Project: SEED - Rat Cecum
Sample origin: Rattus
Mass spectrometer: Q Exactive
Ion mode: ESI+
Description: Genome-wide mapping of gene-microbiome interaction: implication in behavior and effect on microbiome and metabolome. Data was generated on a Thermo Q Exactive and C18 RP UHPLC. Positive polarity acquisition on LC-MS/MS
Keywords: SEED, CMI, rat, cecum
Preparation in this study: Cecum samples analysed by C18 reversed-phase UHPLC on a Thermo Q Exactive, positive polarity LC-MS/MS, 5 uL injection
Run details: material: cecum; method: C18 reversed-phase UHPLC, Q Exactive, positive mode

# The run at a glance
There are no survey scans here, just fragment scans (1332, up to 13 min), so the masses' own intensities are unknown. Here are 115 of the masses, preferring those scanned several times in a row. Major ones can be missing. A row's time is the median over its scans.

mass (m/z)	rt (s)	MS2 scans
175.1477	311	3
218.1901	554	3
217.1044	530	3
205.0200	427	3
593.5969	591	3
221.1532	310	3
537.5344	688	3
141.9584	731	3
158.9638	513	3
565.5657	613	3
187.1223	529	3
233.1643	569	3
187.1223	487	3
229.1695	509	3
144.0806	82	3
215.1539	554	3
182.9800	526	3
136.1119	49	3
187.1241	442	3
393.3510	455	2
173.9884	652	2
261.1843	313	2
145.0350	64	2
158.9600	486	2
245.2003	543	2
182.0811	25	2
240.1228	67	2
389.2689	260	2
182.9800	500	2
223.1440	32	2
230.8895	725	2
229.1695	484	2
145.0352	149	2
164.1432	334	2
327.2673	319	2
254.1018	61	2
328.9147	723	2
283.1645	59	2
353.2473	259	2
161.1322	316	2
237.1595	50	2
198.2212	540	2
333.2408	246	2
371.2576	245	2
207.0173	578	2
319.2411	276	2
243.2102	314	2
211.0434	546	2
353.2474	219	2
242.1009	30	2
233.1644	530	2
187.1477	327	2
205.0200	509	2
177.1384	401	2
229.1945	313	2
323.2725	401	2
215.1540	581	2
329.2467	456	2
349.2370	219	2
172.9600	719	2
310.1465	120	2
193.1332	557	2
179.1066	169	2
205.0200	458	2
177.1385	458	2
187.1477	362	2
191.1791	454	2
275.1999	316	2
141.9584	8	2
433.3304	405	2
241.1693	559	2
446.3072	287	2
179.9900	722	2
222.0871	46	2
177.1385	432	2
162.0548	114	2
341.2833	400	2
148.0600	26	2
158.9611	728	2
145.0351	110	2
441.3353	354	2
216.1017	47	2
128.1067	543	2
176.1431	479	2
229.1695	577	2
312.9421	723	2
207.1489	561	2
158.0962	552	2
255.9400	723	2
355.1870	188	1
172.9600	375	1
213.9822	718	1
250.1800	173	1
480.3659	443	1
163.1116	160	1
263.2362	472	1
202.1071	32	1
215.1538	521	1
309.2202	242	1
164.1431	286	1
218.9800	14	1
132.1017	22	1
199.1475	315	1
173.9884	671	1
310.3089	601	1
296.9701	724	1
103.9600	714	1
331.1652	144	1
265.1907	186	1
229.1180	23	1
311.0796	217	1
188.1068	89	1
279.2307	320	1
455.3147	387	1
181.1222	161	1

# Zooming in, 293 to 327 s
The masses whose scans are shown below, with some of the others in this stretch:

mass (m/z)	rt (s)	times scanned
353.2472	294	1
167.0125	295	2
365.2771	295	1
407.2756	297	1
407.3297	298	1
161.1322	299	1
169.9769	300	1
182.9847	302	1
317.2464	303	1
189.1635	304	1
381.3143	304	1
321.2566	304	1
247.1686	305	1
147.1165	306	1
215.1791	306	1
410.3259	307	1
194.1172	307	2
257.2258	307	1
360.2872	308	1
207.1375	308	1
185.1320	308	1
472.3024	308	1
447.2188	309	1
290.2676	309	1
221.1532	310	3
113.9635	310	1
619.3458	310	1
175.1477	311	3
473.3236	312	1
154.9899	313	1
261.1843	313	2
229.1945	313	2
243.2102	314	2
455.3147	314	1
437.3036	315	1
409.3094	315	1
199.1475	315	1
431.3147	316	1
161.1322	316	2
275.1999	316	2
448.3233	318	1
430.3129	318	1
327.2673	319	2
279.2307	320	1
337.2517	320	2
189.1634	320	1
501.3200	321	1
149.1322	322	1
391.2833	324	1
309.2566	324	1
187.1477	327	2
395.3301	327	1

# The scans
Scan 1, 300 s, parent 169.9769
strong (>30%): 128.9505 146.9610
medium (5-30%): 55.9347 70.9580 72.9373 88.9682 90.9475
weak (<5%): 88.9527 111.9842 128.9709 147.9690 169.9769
Reads as inorganic or metal-containing ion.

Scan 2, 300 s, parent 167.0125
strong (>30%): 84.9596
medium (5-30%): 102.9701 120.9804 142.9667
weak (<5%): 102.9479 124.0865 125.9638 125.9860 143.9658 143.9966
Reads as inorganic or metal-containing ion.

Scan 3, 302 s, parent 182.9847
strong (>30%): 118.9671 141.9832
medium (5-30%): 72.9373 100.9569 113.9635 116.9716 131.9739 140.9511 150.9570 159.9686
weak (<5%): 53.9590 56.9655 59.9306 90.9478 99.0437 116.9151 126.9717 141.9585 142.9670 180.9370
Reads as inorganic or metal-containing ion.

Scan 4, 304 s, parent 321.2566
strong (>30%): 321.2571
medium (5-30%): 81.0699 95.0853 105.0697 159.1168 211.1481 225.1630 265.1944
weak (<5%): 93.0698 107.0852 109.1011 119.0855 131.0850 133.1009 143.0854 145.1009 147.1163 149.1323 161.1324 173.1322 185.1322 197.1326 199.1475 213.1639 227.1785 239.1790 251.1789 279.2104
Ion formula probably C24H33+. A better scan would help confirm this.
Fragment ions:
- 81.0699 C6H9+
- 93.0698 C7H9+
- 95.0853 C7H11+
- 105.0697 C8H9+
- 107.0852 C8H11+
- 109.1011 C8H13+
- 119.0855 C9H11+
- 131.0850 C10H11+
- 133.1009 C10H13+
- 143.0854 C11H11+
- 145.1009 C11H13+
- 147.1163 C11H15+
- 149.1323 C11H17+
- 159.1168 C12H15+
- 161.1324 C12H17+
- 173.1322 C13H17+
- 185.1322 C14H17+
- 197.1326 C15H17+
- 199.1475 C15H19+
- 211.1481 C16H19+
- 213.1639 C16H21+
- 225.1630 C17H21+ (C7H12 lost)
- 227.1785 C17H23+ (C7H10 lost)
- 239.1790 C18H23+ (C6H10 lost)
- 251.1789 C19H23+ (C5H10 lost)
- 265.1944 C20H25+ (C4H8 lost)
- 279.2104 C21H27+ (C3H6 lost)
- 321.2571 C24H33+ (precursor)

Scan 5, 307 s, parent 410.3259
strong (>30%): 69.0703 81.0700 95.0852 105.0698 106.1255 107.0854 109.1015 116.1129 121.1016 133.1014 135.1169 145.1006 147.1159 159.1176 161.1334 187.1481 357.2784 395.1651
C24H44NO4+; most likely C24H40O4 as [M+NH4]+. No structure assigned. Class: Steroids and steroid derivatives.
Structure candidates for C24H40O4 [M+NH4]+, most likely first:
- CC(CCC(=O)O)C1CCC2C3CCC4CC(O)CCC4(C)C3C(O)CC12C: 0.13
- CC(CCC(=O)O)C1CCC2C1C(C)CC1C2C(O)CC2CC(O)CCC21C: 0.10
- CC(CO)C1CCC2C3C(O)CC4CC5(CCC4(C)C3CCC12C)OCCO5: 0.07
- CC(C)C1CCC2C3C(O)CC4CC(O)CCC4(C)C3CC3(OCCO3)C12C: 0.05
- COC(=O)CC(C)C1CCC2C3C(O)CC4CC(O)CCC4(C)C3CCC12C: 0.04
- none of these: 0.61
Fragment ions:
- 69.0703 C5H9+
- 81.0700 C6H9+
- 95.0852 C7H11+
- 105.0698 C8H9+
- 107.0854 C8H11+
- 109.1015 C8H13+
- 121.1016 C9H13+
- 133.1014 C10H13+
- 135.1169 C10H15+
- 145.1006 C11H13+
- 147.1159 C11H15+
- 187.1481 C14H19+
- 357.2784 C24H37O2+ (2 H2O + NH3 lost)

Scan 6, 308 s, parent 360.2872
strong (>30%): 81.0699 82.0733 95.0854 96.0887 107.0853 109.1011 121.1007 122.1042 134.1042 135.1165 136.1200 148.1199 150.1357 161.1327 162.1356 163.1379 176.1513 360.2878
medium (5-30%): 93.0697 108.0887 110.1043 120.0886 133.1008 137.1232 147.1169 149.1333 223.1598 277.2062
Ion formula probably C23H38NO2+. A better scan would help confirm this.

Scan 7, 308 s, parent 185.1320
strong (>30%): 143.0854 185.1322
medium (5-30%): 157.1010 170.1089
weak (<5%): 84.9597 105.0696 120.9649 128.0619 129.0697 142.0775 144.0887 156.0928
Ion formula C14H17+; adduct and structure open.
Fragment ions:
- 105.0696 C8H9+ (C6H8 lost)
- 129.0697 C10H9+ (C4H8 lost)
- 143.0854 C11H11+ (C3H6 lost)
- 157.1010 C12H13+ (C2H4 lost)
- 170.1089 C13H14+•
- 185.1322 C14H17+ (precursor)

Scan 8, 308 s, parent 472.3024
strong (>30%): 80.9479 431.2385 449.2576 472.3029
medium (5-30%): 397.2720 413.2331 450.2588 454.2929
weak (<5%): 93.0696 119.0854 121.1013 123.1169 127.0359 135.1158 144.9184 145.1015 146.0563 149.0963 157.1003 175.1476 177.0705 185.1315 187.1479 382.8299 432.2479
Ion formula probably C26H43NNaO5+. Another ion of the same compound would help confirm this. Much of the strong signal is not assigned to this ion.

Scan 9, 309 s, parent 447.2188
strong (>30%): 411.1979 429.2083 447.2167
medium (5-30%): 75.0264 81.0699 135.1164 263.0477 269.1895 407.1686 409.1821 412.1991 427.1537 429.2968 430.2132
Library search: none. Ranked ion formulas (unconfirmed): C25H35O5S+ 0.90. If C25H35O5S+: fragments: 429.2083 C25H33O4S+, 411.1979 C25H31O3S+, 269.1895 C19H25O+, 135.1164 C10H15+, 81.0699 C6H9+, 75.0264 C3H7S+. Losses from the precursor: H2O to 429.2083, 2 H2O to 411.1979.

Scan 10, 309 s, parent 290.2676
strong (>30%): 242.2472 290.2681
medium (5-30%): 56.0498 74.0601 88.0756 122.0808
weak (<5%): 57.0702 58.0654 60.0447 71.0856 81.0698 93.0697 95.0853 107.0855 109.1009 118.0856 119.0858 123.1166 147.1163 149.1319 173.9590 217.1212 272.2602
C16H36NO3+; most likely C16H35NO3 as [M+H]+. No structure assigned. Class: Organonitrogen compounds.
Structure candidates for C16H35NO3 [M+H]+, most likely first:
- N,N-bis(2-hydroxyethyl)dodecan-1-amine oxide, CCCCCCCCCCCC[N+]([O-])(CCO)CCO: 0.49
- none of these: 0.51
Fragment ions:
- 56.0498 C3H6N+
- 57.0702 C4H9+
- 58.0654 C3H8N+
- 60.0447 C2H6NO+
- 74.0601 C3H8NO+
- 81.0698 C6H9+
- 88.0756 C4H10NO+
- 93.0697 C7H9+
- 95.0853 C7H11+
- 107.0855 C8H11+
- 109.1009 C8H13+
- 118.0856 C5H12NO2+
- 119.0858 C9H11+
- 122.0808 C4H12NO3+
- 123.1166 C9H15+
- 147.1163 C11H15+
- 149.1319 C11H17+
- 242.2472 C15H32NO+ (CH4O2 lost)
- 290.2681 C16H36NO3+ (precursor)

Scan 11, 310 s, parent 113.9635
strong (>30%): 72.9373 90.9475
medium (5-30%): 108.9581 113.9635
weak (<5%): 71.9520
Reads as inorganic or metal-containing ion.

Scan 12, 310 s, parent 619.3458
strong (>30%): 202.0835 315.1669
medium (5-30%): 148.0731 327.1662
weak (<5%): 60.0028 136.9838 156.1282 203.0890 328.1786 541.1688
Likely Stercobilinogen, CCC1C(=O)NC(Cc2[nH]c(Cc3[nH]c(CC4NC(=O)C(C)C4CC)c(C)c3CCC(=O)O)c(CCC(=O)O)c2C)C1C (C33H48N4O6, [M+Na]+).
Structure candidates for C33H48N4O6 [M+Na]+, most likely first:
- Stercobilinogen, CCC1C(=O)NC(Cc2[nH]c(Cc3[nH]c(CC4NC(=O)C(C)C4CC)c(C)c3CCC(=O)O)c(CCC(=O)O)c2C)C1C: 0.76
- none of these: 0.24
Fragment ions:
- 148.0731 C7H11NNaO+
- 202.0835 C10H13NNaO2+

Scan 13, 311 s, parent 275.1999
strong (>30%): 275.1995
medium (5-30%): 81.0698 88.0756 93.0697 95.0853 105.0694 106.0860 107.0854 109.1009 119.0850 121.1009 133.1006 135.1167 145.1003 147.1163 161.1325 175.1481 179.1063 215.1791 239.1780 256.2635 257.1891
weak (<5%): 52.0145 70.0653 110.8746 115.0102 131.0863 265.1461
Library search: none. Formula: undetermined. Losses from the precursor: H2O to 257.1891, 2 H2O to 239.1780, C2H4O2 to 215.1791. By mass alone: 161.1325 C12H17+, 147.1163 C11H15+, 145.1003 C11H13+, 135.1167 C10H15+, 133.1006 C10H13+, 121.1009 C9H13+, 119.0850 C9H11+, 109.1009 C8H13+, 107.0854 C8H11+, 105.0694 C8H9+, 95.0853 C7H11+, 93.0697 C7H9+, 81.0698 C6H9+, 70.0653 C4H8N+. Commonly read as 70.0653 (proline immonium), though other structures fit.

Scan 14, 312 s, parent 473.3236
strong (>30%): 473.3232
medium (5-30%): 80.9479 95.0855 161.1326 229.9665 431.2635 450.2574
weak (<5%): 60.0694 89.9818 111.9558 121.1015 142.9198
Ion formula probably C29H45O5+. A better scan would help confirm this.

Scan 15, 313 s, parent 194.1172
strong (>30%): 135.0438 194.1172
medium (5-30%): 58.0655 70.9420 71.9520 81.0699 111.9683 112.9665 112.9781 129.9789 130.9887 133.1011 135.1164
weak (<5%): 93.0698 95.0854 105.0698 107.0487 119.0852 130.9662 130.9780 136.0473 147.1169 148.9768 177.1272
C11H16NO2+; most likely C11H16NO2 as [M]+. No structure assigned.
Structure candidates for C11H16NO2 [M]+, most likely first:
- (4-carboxyphenyl)methyl-trimethylazanium, C[N+](C)(C)Cc1ccc(C(=O)O)cc1: 0.48
- (3-carboxyphenyl)methyl-trimethylazanium, C[N+](C)(C)Cc1cccc(C(=O)O)c1: 0.03
- none of these: 0.49
Fragment ions:
- 58.0655 C3H8N+
- 81.0699 C6H9+
- 107.0487 C7H7O+ (C4H9NO lost)
- 133.1011 C10H13+ (CH3NO2 lost)
- 135.0438 C8H7O2+ (C3H9N lost)
- 135.1164 C10H15+ (CHNO2 lost)
- 194.1172 C11H16NO2+ (precursor)

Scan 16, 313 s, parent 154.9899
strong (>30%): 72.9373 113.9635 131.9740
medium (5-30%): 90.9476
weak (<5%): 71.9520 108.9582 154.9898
Reads as inorganic or metal-containing ion.

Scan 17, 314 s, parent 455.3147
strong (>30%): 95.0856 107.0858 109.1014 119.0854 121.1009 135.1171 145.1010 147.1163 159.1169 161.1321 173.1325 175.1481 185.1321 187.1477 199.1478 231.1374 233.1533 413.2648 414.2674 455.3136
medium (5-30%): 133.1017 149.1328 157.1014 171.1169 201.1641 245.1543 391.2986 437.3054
Ion formula C29H43O4+; adduct and structure open.
Fragment ions:
- 95.0856 C7H11+
- 107.0858 C8H11+
- 109.1014 C8H13+
- 119.0854 C9H11+
- 121.1009 C9H13+
- 133.1017 C10H13+
- 135.1171 C10H15+
- 145.1010 C11H13+
- 147.1163 C11H15+
- 149.1328 C11H17+
- 157.1014 C12H13+
- 159.1169 C12H15+
- 161.1321 C12H17+
- 171.1169 C13H15+
- 173.1325 C13H17+
- 175.1481 C13H19+
- 185.1321 C14H17+
- 187.1477 C14H19+
- 199.1478 C15H19+
- 201.1641 C15H21+
- 231.1374 C15H19O2+
- 233.1533 C15H21O2+
- 391.2986 C28H39O+ (CH2O2 + H2O lost)
- 437.3054 C29H41O3+ (H2O lost)
- 455.3136 C29H43O4+ (precursor)

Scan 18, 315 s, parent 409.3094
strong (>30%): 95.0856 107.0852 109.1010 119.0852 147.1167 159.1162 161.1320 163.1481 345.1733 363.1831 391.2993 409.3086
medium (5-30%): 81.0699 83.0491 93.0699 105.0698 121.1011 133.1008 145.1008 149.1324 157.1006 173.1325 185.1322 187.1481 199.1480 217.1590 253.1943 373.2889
Ion formula probably C28H41O2+.
Fragment ions:
- 81.0699 C6H9+
- 83.0491 C5H7O+
- 93.0699 C7H9+
- 95.0856 C7H11+
- 105.0698 C8H9+
- 107.0852 C8H11+
- 109.1010 C8H13+
- 119.0852 C9H11+
- 121.1011 C9H13+
- 133.1008 C10H13+
- 145.1008 C11H13+
- 147.1167 C11H15+
- 149.1324 C11H17+
- 157.1006 C12H13+
- 159.1162 C12H15+
- 161.1320 C12H17+
- 163.1481 C12H19+
- 173.1325 C13H17+
- 185.1322 C14H17+
- 187.1481 C14H19+
- 199.1480 C15H19+
- 217.1590 C15H21O+
- 253.1943 C19H25+
- 373.2889 C28H37+ (2 H2O lost)
- 391.2993 C28H39O+ (H2O lost)
- 409.3086 C28H41O2+ (precursor)

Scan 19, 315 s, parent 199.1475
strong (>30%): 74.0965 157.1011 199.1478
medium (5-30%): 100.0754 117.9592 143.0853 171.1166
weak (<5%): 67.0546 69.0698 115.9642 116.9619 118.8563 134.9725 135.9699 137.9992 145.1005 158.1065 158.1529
Ion formula probably C15H19+.

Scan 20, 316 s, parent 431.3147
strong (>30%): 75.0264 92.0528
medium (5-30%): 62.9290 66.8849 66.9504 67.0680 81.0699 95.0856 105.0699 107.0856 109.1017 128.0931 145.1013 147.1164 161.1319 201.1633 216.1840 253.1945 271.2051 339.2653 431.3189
Ion formula C27H43O4+; adduct and structure open. A better scan would help confirm this. Much of the strong signal is not assigned to this ion.

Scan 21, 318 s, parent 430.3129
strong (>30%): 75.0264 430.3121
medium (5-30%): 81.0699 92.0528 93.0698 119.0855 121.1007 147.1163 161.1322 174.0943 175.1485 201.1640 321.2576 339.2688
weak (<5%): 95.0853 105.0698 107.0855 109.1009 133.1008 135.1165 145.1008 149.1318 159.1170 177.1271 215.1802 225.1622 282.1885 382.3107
C27H44NOS+; most likely C27H47NO3S as [M+H-2H2O]+. No structure assigned.
Structure candidates for C27H47NO3S [M+H-2H2O]+, most likely first:
- CSCCNC(=O)CCC(C)C1CCC2C3C(O)CC4CC(O)CCC4(C)C3CCC12C: 0.24
- CSCCNC(=O)CCC(C)C1CCC2C3CC(O)C4CC(O)CCC4(C)C3CCC12C (in silico): 0.11
- CSCCNC(=O)CCC(C)C1CCC2C3CCC4CC(O)CCC4(C)C3CC(O)C12C: 0.04
- none of these: 0.61
Fragment ions:
- 75.0264 C3H7S+
- 81.0699 C6H9+
- 92.0528 C3H10NS+
- 93.0698 C7H9+
- 95.0853 C7H11+
- 107.0855 C8H11+
- 119.0855 C9H11+
- 121.1007 C9H13+
- 147.1163 C11H15+
- 161.1322 C12H17+
- 174.0943 C8H16NOS+
- 175.1485 C13H19+
- 201.1640 C15H21+
- 321.2576 C24H33+
- 339.2688 C24H35O+ (C3H9NS lost)
- 430.3121 C27H44NOS+ (precursor)

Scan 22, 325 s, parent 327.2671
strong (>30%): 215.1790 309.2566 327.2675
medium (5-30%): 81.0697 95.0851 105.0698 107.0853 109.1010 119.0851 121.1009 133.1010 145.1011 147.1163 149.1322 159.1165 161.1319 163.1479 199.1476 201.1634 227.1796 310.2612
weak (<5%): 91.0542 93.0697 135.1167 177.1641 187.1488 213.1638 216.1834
Ion formula C23H35O+; adduct and structure open.
Structure candidates for C23H34O [M+H]+, most likely first:
- C=C1C=CCC23CCC4C(CCC5CC(O)CCC54C)C2CCC13: 0.07
- C#CC(C)C1CCC2C3CC=C4CC(O)CCC4(C)C3CCC12C: 0.06
- CC1CC(O)CC2CCC3=C4CCC5CCCCC5C4=CCC3C12: 0.03
- none of these: 0.84
Fragment ions:
- 81.0697 C6H9+
- 91.0542 C7H7+
- 93.0697 C7H9+
- 95.0851 C7H11+
- 105.0698 C8H9+
- 107.0853 C8H11+
- 109.1010 C8H13+
- 119.0851 C9H11+
- 121.1009 C9H13+
- 133.1010 C10H13+
- 135.1167 C10H15+
- 145.1011 C11H13+
- 147.1163 C11H15+
- 149.1322 C11H17+
- 159.1165 C12H15+
- 161.1319 C12H17+
- 163.1479 C12H19+
- 177.1641 C13H21+
- 187.1488 C14H19+
- 199.1476 C15H19+
- 201.1634 C15H21+
- 213.1638 C16H21+
- 215.1790 C16H23+
- 227.1796 C17H23+
- 309.2566 C23H33+ (H2O lost)
- 327.2675 C23H35O+ (precursor)

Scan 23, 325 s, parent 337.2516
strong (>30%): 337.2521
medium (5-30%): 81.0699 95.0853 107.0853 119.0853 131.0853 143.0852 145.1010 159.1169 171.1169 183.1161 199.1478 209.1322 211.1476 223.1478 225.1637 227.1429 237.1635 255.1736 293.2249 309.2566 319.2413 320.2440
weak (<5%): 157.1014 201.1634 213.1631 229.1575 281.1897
Ion formula C24H33O+; adduct and structure open.
Fragment ions:
- 81.0699 C6H9+
- 95.0853 C7H11+
- 107.0853 C8H11+
- 119.0853 C9H11+
- 131.0853 C10H11+
- 143.0852 C11H11+
- 145.1010 C11H13+
- 157.1014 C12H13+
- 159.1169 C12H15+
- 171.1169 C13H15+
- 183.1161 C14H15+
- 199.1478 C15H19+
- 201.1634 C15H21+
- 209.1322 C16H17+
- 211.1476 C16H19+
- 213.1631 C16H21+
- 223.1478 C17H19+
- 225.1637 C17H21+
- 227.1429 C16H19O+
- 229.1575 C16H21O+
- 237.1635 C18H21+
- 255.1736 C18H23O+ (C6H10 lost)
- 281.1897 C20H25O+ (C4H8 lost)
- 293.2249 C22H29+ (C2H4O lost)
- 309.2566 C23H33+ (CO lost)
- 319.2413 C24H31+ (H2O lost)
- 337.2521 C24H33O+ (precursor)

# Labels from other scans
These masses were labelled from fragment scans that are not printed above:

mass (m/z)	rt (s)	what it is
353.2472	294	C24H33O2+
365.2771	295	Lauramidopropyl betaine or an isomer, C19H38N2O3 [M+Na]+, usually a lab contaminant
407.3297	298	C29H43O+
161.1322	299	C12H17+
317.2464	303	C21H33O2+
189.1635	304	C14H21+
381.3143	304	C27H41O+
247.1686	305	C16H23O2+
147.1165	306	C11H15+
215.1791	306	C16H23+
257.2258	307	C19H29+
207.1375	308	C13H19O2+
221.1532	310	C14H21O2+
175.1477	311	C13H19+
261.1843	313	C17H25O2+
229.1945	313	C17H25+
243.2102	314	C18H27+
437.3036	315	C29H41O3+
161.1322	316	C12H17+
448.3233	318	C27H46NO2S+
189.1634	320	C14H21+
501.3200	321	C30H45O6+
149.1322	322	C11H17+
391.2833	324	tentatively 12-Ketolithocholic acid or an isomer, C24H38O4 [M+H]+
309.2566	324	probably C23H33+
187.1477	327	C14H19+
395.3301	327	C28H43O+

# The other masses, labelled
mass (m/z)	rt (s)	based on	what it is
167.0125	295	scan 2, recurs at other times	probably an inorganic or metal-containing ion (perhaps background, or a peak's tail)
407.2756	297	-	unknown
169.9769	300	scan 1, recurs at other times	probably an inorganic or metal-containing ion (perhaps background, or a peak's tail)
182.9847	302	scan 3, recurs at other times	probably an inorganic or metal-containing ion (perhaps background, or a peak's tail)
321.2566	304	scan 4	tentatively C24H33+
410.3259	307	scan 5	probably C24H40O4 [M+NH4]+
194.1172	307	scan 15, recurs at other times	probably C11H16NO2 [M]+ (perhaps background, or a peak's tail)
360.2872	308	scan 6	tentatively C23H38NO2+
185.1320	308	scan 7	C14H17+
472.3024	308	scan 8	tentatively C26H43NNaO5+ (the spectrum may be mixed)
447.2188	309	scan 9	unknown
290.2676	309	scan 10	probably C16H35NO3 [M+H]+
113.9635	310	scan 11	probably an inorganic or metal-containing ion
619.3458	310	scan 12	likely Stercobilinogen, C33H48N4O6 [M+Na]+
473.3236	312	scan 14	tentatively C29H45O5+
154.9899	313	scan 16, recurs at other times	probably an inorganic or metal-containing ion (perhaps background, or a peak's tail)
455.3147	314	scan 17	C29H43O4+
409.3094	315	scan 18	tentatively C28H41O2+
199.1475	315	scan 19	tentatively C15H19+
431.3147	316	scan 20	probably C27H43O4+ (the spectrum may be mixed)
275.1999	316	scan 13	unknown
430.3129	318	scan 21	probably C27H47NO3S [M+H-2H2O]+
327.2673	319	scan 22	C23H35O+
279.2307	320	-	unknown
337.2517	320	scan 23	C24H33O+